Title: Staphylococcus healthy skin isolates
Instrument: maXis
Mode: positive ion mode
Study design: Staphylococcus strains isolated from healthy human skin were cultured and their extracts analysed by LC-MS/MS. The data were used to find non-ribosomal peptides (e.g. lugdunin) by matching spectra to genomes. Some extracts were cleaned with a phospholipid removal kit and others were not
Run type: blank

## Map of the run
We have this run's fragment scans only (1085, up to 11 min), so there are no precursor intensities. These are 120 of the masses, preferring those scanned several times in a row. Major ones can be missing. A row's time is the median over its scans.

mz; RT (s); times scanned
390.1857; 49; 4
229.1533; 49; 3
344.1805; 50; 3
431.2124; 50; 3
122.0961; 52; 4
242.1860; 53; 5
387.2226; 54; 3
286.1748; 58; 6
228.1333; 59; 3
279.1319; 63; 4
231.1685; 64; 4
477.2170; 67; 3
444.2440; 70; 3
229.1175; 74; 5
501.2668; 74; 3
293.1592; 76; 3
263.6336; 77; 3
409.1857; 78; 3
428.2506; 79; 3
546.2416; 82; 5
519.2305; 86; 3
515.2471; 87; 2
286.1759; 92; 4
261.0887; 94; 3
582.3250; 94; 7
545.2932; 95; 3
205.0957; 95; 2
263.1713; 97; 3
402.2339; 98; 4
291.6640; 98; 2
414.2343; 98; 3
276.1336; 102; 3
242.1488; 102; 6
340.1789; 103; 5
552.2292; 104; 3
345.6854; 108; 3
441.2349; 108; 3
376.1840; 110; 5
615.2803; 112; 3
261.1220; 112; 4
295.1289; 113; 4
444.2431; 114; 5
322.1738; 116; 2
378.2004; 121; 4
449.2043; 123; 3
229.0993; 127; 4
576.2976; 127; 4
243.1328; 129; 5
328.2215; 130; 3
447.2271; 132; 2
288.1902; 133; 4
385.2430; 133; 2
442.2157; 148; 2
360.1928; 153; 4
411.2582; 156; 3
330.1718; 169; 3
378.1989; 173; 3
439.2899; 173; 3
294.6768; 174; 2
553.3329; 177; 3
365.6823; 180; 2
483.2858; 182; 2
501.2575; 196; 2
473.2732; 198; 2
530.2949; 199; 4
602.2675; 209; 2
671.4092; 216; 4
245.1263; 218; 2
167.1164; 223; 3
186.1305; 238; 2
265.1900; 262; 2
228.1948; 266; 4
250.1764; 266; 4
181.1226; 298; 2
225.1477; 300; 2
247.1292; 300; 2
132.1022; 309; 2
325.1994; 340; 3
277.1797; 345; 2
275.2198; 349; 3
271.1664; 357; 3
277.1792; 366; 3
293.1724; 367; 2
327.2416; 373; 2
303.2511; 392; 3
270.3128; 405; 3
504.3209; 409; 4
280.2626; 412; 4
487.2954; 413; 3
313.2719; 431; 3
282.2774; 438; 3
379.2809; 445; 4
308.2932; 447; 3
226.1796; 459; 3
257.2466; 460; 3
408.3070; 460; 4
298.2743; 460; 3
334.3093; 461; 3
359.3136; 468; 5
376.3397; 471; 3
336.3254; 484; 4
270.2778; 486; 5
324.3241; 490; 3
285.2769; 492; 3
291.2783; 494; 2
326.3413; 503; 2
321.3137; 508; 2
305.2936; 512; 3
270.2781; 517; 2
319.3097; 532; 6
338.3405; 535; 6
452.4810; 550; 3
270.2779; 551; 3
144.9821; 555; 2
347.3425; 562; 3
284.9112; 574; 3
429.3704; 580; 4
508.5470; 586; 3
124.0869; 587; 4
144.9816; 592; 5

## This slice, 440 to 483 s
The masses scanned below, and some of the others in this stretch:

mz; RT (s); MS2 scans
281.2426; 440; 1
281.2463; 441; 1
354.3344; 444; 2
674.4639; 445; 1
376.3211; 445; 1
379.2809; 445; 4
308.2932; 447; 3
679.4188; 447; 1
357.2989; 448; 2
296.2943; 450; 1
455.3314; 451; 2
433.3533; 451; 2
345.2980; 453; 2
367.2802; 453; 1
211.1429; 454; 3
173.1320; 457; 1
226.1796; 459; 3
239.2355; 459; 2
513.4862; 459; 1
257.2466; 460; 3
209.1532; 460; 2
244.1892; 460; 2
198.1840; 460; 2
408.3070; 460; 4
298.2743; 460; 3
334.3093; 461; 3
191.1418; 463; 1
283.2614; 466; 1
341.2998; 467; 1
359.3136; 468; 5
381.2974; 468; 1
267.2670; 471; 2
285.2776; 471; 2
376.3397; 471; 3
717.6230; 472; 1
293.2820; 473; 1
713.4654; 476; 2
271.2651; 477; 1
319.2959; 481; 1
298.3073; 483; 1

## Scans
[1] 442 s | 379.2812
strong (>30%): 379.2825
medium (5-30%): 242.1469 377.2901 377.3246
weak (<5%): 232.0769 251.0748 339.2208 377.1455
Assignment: Tentative composition C21H40NaO4+. Another ion of the same compound would help confirm this.

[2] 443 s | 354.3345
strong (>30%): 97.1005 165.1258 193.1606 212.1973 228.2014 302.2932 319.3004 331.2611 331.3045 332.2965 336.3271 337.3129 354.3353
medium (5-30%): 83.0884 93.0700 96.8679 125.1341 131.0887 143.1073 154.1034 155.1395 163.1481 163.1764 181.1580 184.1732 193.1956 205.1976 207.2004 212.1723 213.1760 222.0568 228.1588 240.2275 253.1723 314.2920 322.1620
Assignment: Tentative composition C22H44NO2+.

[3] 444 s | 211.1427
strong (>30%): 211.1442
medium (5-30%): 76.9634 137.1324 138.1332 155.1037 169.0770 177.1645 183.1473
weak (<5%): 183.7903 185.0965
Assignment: Composition C11H19N2O2+; not identified further. A better scan would help confirm this.

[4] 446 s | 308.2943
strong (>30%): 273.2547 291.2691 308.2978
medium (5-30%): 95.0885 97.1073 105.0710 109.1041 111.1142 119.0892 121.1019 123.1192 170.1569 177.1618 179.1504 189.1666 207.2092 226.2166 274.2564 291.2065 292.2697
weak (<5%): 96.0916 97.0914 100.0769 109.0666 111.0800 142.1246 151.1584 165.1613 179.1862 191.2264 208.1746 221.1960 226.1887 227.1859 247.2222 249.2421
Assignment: Composition C20H38NO+; not identified further.
Peak assignments:
100.0769 C5H10NO+
105.0710 C8H9+
111.0800 C7H11O+ (C13H27N lost)
121.1019 C9H13+ (C11H25NO lost)
177.1618 C13H21+ (C7H17NO lost)
207.2092 C15H27+ (C5H11NO lost)
226.2166 C14H28NO+ (C6H10 lost)
273.2547 C20H33+ (H2O + NH3 lost)
291.2691 C20H35O+ (NH3 lost)
308.2978 precursor

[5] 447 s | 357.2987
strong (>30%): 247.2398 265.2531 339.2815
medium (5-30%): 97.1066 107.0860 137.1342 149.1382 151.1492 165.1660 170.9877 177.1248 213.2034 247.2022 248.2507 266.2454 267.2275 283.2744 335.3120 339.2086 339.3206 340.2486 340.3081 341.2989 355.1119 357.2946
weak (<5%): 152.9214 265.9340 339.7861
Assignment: Ion C21H41O4+, likely [M+H]+ of C21H40O4; structure open.

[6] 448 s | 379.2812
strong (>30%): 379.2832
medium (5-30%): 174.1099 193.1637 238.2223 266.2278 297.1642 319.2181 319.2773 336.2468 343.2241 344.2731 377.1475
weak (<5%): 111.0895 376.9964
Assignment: Comes out with scan 5, and together they fit one molecule, C21H40O4, as [M+H]+ there and [M+Na]+ here. So this ion is probably C21H40NaO4+.

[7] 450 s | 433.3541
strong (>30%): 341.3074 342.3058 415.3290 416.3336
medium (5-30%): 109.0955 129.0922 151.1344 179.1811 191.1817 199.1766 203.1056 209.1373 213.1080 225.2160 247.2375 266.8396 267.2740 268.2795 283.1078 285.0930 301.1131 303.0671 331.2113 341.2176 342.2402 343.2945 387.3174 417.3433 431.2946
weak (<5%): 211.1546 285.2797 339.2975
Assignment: Tentative composition C24H49O6+. A better scan would help confirm this. Some main peaks are unassigned, so the spectrum may be mixed.

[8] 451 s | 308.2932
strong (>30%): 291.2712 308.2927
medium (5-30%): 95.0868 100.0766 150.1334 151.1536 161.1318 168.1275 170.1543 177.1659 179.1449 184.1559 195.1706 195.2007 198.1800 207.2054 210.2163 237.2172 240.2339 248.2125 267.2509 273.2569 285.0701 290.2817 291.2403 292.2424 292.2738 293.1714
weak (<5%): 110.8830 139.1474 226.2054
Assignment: Tentative composition C20H38NO+.

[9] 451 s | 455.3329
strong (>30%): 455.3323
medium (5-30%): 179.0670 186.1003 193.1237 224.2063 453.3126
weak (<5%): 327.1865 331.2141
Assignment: Tentative composition C24H48NaO6+. Another ion of the same compound would help confirm this.

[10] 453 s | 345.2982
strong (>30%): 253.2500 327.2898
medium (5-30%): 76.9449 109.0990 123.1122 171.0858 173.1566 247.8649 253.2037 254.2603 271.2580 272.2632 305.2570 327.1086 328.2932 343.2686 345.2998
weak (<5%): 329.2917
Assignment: Tentatively the lipid MG 17:0 (C20H40O4, [M+H]+).
Peak assignments:
253.2500 C17H33O+ (C3H8O3 lost)
327.2898 C20H39O3+ (H2O lost)
345.2998 precursor

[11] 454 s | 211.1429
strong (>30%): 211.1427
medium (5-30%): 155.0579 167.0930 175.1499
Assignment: Tentative composition C11H19N2O2+. A better scan would help confirm this.

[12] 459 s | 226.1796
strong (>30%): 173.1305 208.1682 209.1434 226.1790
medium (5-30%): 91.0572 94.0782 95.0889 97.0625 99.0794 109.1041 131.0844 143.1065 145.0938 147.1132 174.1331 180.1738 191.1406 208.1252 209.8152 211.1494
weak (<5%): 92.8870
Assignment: Composition C13H24NO2+; not identified further.
Ranked candidates for C13H23NO2 [M+H]+:
NCC1(CC(=O)O)CCC2CCCCC2C1: 0.16
NCC1(CC(=O)O)CCCC2CCCCC21: 0.07
not listed: 0.77
Peak assignments:
99.0794 C6H11O+ (C7H13NO lost)
131.0844 C10H11+
143.1065 C8H15O2+ (C5H9N lost)
173.1305 C13H17+ (2 H2O + NH3 lost)
180.1738 C12H22N+ (CH2O2 lost)
191.1406 C13H19O+ (H2O + NH3 lost)
208.1682 C13H22NO+ (H2O lost)
226.1790 precursor

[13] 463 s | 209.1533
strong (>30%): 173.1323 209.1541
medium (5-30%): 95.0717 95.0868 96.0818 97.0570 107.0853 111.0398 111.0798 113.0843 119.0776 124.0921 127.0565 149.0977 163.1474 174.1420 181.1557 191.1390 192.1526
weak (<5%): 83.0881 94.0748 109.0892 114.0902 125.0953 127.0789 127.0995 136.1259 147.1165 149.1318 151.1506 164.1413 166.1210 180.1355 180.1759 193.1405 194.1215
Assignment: Composition C13H21O2+; not identified further.
Peak assignments:
95.0868 C7H11+ (C6H10O2 lost)
107.0853 C8H11+ (C5H10O2 lost)
111.0798 C7H11O+ (C6H10O lost)
147.1165 C11H15+ (C2H6O2 lost)
149.0977 C10H13O+ (C3H8O lost)
149.1318 C11H17+ (C2H4O2 lost)
163.1474 C12H19+ (CH2O2 lost)
173.1323 C13H17+ (2 H2O lost)
209.1541 precursor

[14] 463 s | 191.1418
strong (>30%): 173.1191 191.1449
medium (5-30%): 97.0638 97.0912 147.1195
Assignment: Tentative composition C13H19O+. May be an in-source fragment.

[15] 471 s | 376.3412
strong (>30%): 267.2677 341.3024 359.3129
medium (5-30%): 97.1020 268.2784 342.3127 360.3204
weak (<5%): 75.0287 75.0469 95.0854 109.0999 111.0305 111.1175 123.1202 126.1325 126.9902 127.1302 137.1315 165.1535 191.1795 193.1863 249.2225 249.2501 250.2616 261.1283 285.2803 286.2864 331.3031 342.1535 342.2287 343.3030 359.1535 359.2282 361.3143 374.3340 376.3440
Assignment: Likely the lipid MG 18:0 (C21H42O4, [M+NH4]+).
Peak assignments:
95.0854 C7H11+
97.1020 C7H13+
109.0999 C8H13+
267.2677 C18H35O+
341.3024 C21H41O3+ (H2O + NH3 lost)
359.3129 C21H43O4+ (NH3 lost)
376.3440 precursor

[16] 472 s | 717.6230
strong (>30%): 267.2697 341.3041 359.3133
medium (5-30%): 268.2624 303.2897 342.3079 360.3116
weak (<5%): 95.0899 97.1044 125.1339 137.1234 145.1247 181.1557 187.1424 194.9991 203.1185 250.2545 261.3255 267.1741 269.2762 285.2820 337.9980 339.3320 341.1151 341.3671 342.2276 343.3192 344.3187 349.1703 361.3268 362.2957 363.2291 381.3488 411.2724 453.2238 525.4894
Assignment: Appears at about the same time as scan 15, and together they fit one molecule, C21H42O4, as [M+NH4]+ there and [2M+H]+ here. That would make the ion C42H85O8+.
Peak assignments:
267.2697 C18H35O+
303.2897 C18H39O3+
341.3041 C21H41O3+
359.3133 C21H43O4+
361.3268 C21H45O4+

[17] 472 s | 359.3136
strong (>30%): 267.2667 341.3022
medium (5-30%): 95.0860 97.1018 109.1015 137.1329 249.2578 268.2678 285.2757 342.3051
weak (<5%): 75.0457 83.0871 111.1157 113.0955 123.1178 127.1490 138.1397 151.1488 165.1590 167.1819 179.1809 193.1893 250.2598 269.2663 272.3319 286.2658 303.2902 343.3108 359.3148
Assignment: Comes out with scan 15, and together they fit one molecule, C21H42O4, as [M+NH4]+ there and [M+H]+ here. So this ion is probably C21H43O4+.
Peak assignments:
95.0860 C7H11+
97.1018 C7H13+
109.1015 C8H13+
123.1178 C9H15+
137.1329 C10H17+
249.2578 C18H33+
267.2667 C18H35O+ (C3H8O3 lost)
285.2757 C18H37O2+ (C3H6O2 lost)
341.3022 C21H41O3+ (H2O lost)
359.3148 precursor

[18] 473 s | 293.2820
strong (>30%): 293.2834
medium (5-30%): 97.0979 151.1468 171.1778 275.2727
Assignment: Tentative composition C20H37O+. Another ion of the same compound would help confirm this.

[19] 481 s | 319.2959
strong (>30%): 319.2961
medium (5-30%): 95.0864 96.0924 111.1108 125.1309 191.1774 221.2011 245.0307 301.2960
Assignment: Tentative composition C22H39O+. Another ion of the same compound would help confirm this.
Peak assignments:
95.0864 C7H11+
125.1309 C9H17+ (C13H22O lost)
191.1774 C14H23+ (C8H16O lost)
319.2961 precursor

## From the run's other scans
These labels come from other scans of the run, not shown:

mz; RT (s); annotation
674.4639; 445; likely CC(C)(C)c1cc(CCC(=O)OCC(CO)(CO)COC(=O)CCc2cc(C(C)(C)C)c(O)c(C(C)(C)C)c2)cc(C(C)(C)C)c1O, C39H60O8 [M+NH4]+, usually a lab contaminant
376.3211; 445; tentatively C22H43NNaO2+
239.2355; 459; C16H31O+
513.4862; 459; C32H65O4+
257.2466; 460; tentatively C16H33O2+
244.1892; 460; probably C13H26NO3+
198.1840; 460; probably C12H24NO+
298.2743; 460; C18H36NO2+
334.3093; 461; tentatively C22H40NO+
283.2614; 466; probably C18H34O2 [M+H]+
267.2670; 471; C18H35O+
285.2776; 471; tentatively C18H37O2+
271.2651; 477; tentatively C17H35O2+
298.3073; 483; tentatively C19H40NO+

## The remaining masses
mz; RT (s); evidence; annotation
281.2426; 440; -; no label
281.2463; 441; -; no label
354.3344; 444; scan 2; tentatively C22H44NO2+
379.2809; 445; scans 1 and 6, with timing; probably [M+Na]+ of the molecule that gives 357.2989 (C21H40O4)
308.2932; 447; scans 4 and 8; C20H38NO+
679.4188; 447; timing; probably [M+Na]+ of the molecule that gives 674.4639 (C39H60O8), usually a lab contaminant
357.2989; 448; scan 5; probably C21H40O4 [M+H]+
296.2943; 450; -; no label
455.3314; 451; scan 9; tentatively C24H48NaO6+
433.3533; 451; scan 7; tentatively C24H49O6+ (the spectrum may be mixed)
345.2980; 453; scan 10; tentatively MG 17:0, C20H40O4 [M+H]+
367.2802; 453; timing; probably [M+Na]+ of the molecule that gives 345.2980 (tentatively MG 17:0)
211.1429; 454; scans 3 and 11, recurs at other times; probably C11H19N2O2+ (perhaps background, or a peak's tail)
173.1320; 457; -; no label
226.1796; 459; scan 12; C13H24NO2+
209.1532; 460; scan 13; C13H21O2+
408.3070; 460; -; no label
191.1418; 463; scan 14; tentatively C13H19O+
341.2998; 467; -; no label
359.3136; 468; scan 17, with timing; probably [M+H]+ of the molecule that gives 376.3397 (likely MG 18:0)
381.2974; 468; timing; probably [M+Na]+ of the molecule that gives 376.3397 (likely MG 18:0)
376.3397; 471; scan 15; likely MG 18:0, C21H42O4 [M+NH4]+
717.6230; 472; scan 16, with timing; probably [2M+H]+ of the molecule that gives 376.3397 (likely MG 18:0)
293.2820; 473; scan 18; tentatively C20H37O+
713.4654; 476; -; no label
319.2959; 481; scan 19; tentatively C22H39O+

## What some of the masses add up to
- At 445 s, 2 masses probably come from one molecule, likely CC(C)(C)c1cc(CCC(=O)OCC(CO)(CO)COC(=O)CCc2cc(C(C)(C)C)c(O)c(C(C)(C)C)c2)cc(C(C)(C)C)c1O (C39H60O8), usually a lab contaminant: 674.4639 [M+NH4]+ and 679.4188 [M+Na]+.
- At 448 s, 2 masses probably come from one molecule, C21H40O4: 357.2989 [M+H]+ and 379.2809 [M+Na]+.
- At 453 s, 2 masses probably come from one molecule, tentatively MG 17:0 (C20H40O4): 345.2980 [M+H]+ and 367.2802 [M+Na]+.
- At 471 s, 4 masses probably come from one molecule, likely MG 18:0 (C21H42O4): 376.3397 [M+NH4]+, 359.3136 [M+H]+, 381.2974 [M+Na]+ and 717.6230 [2M+H]+.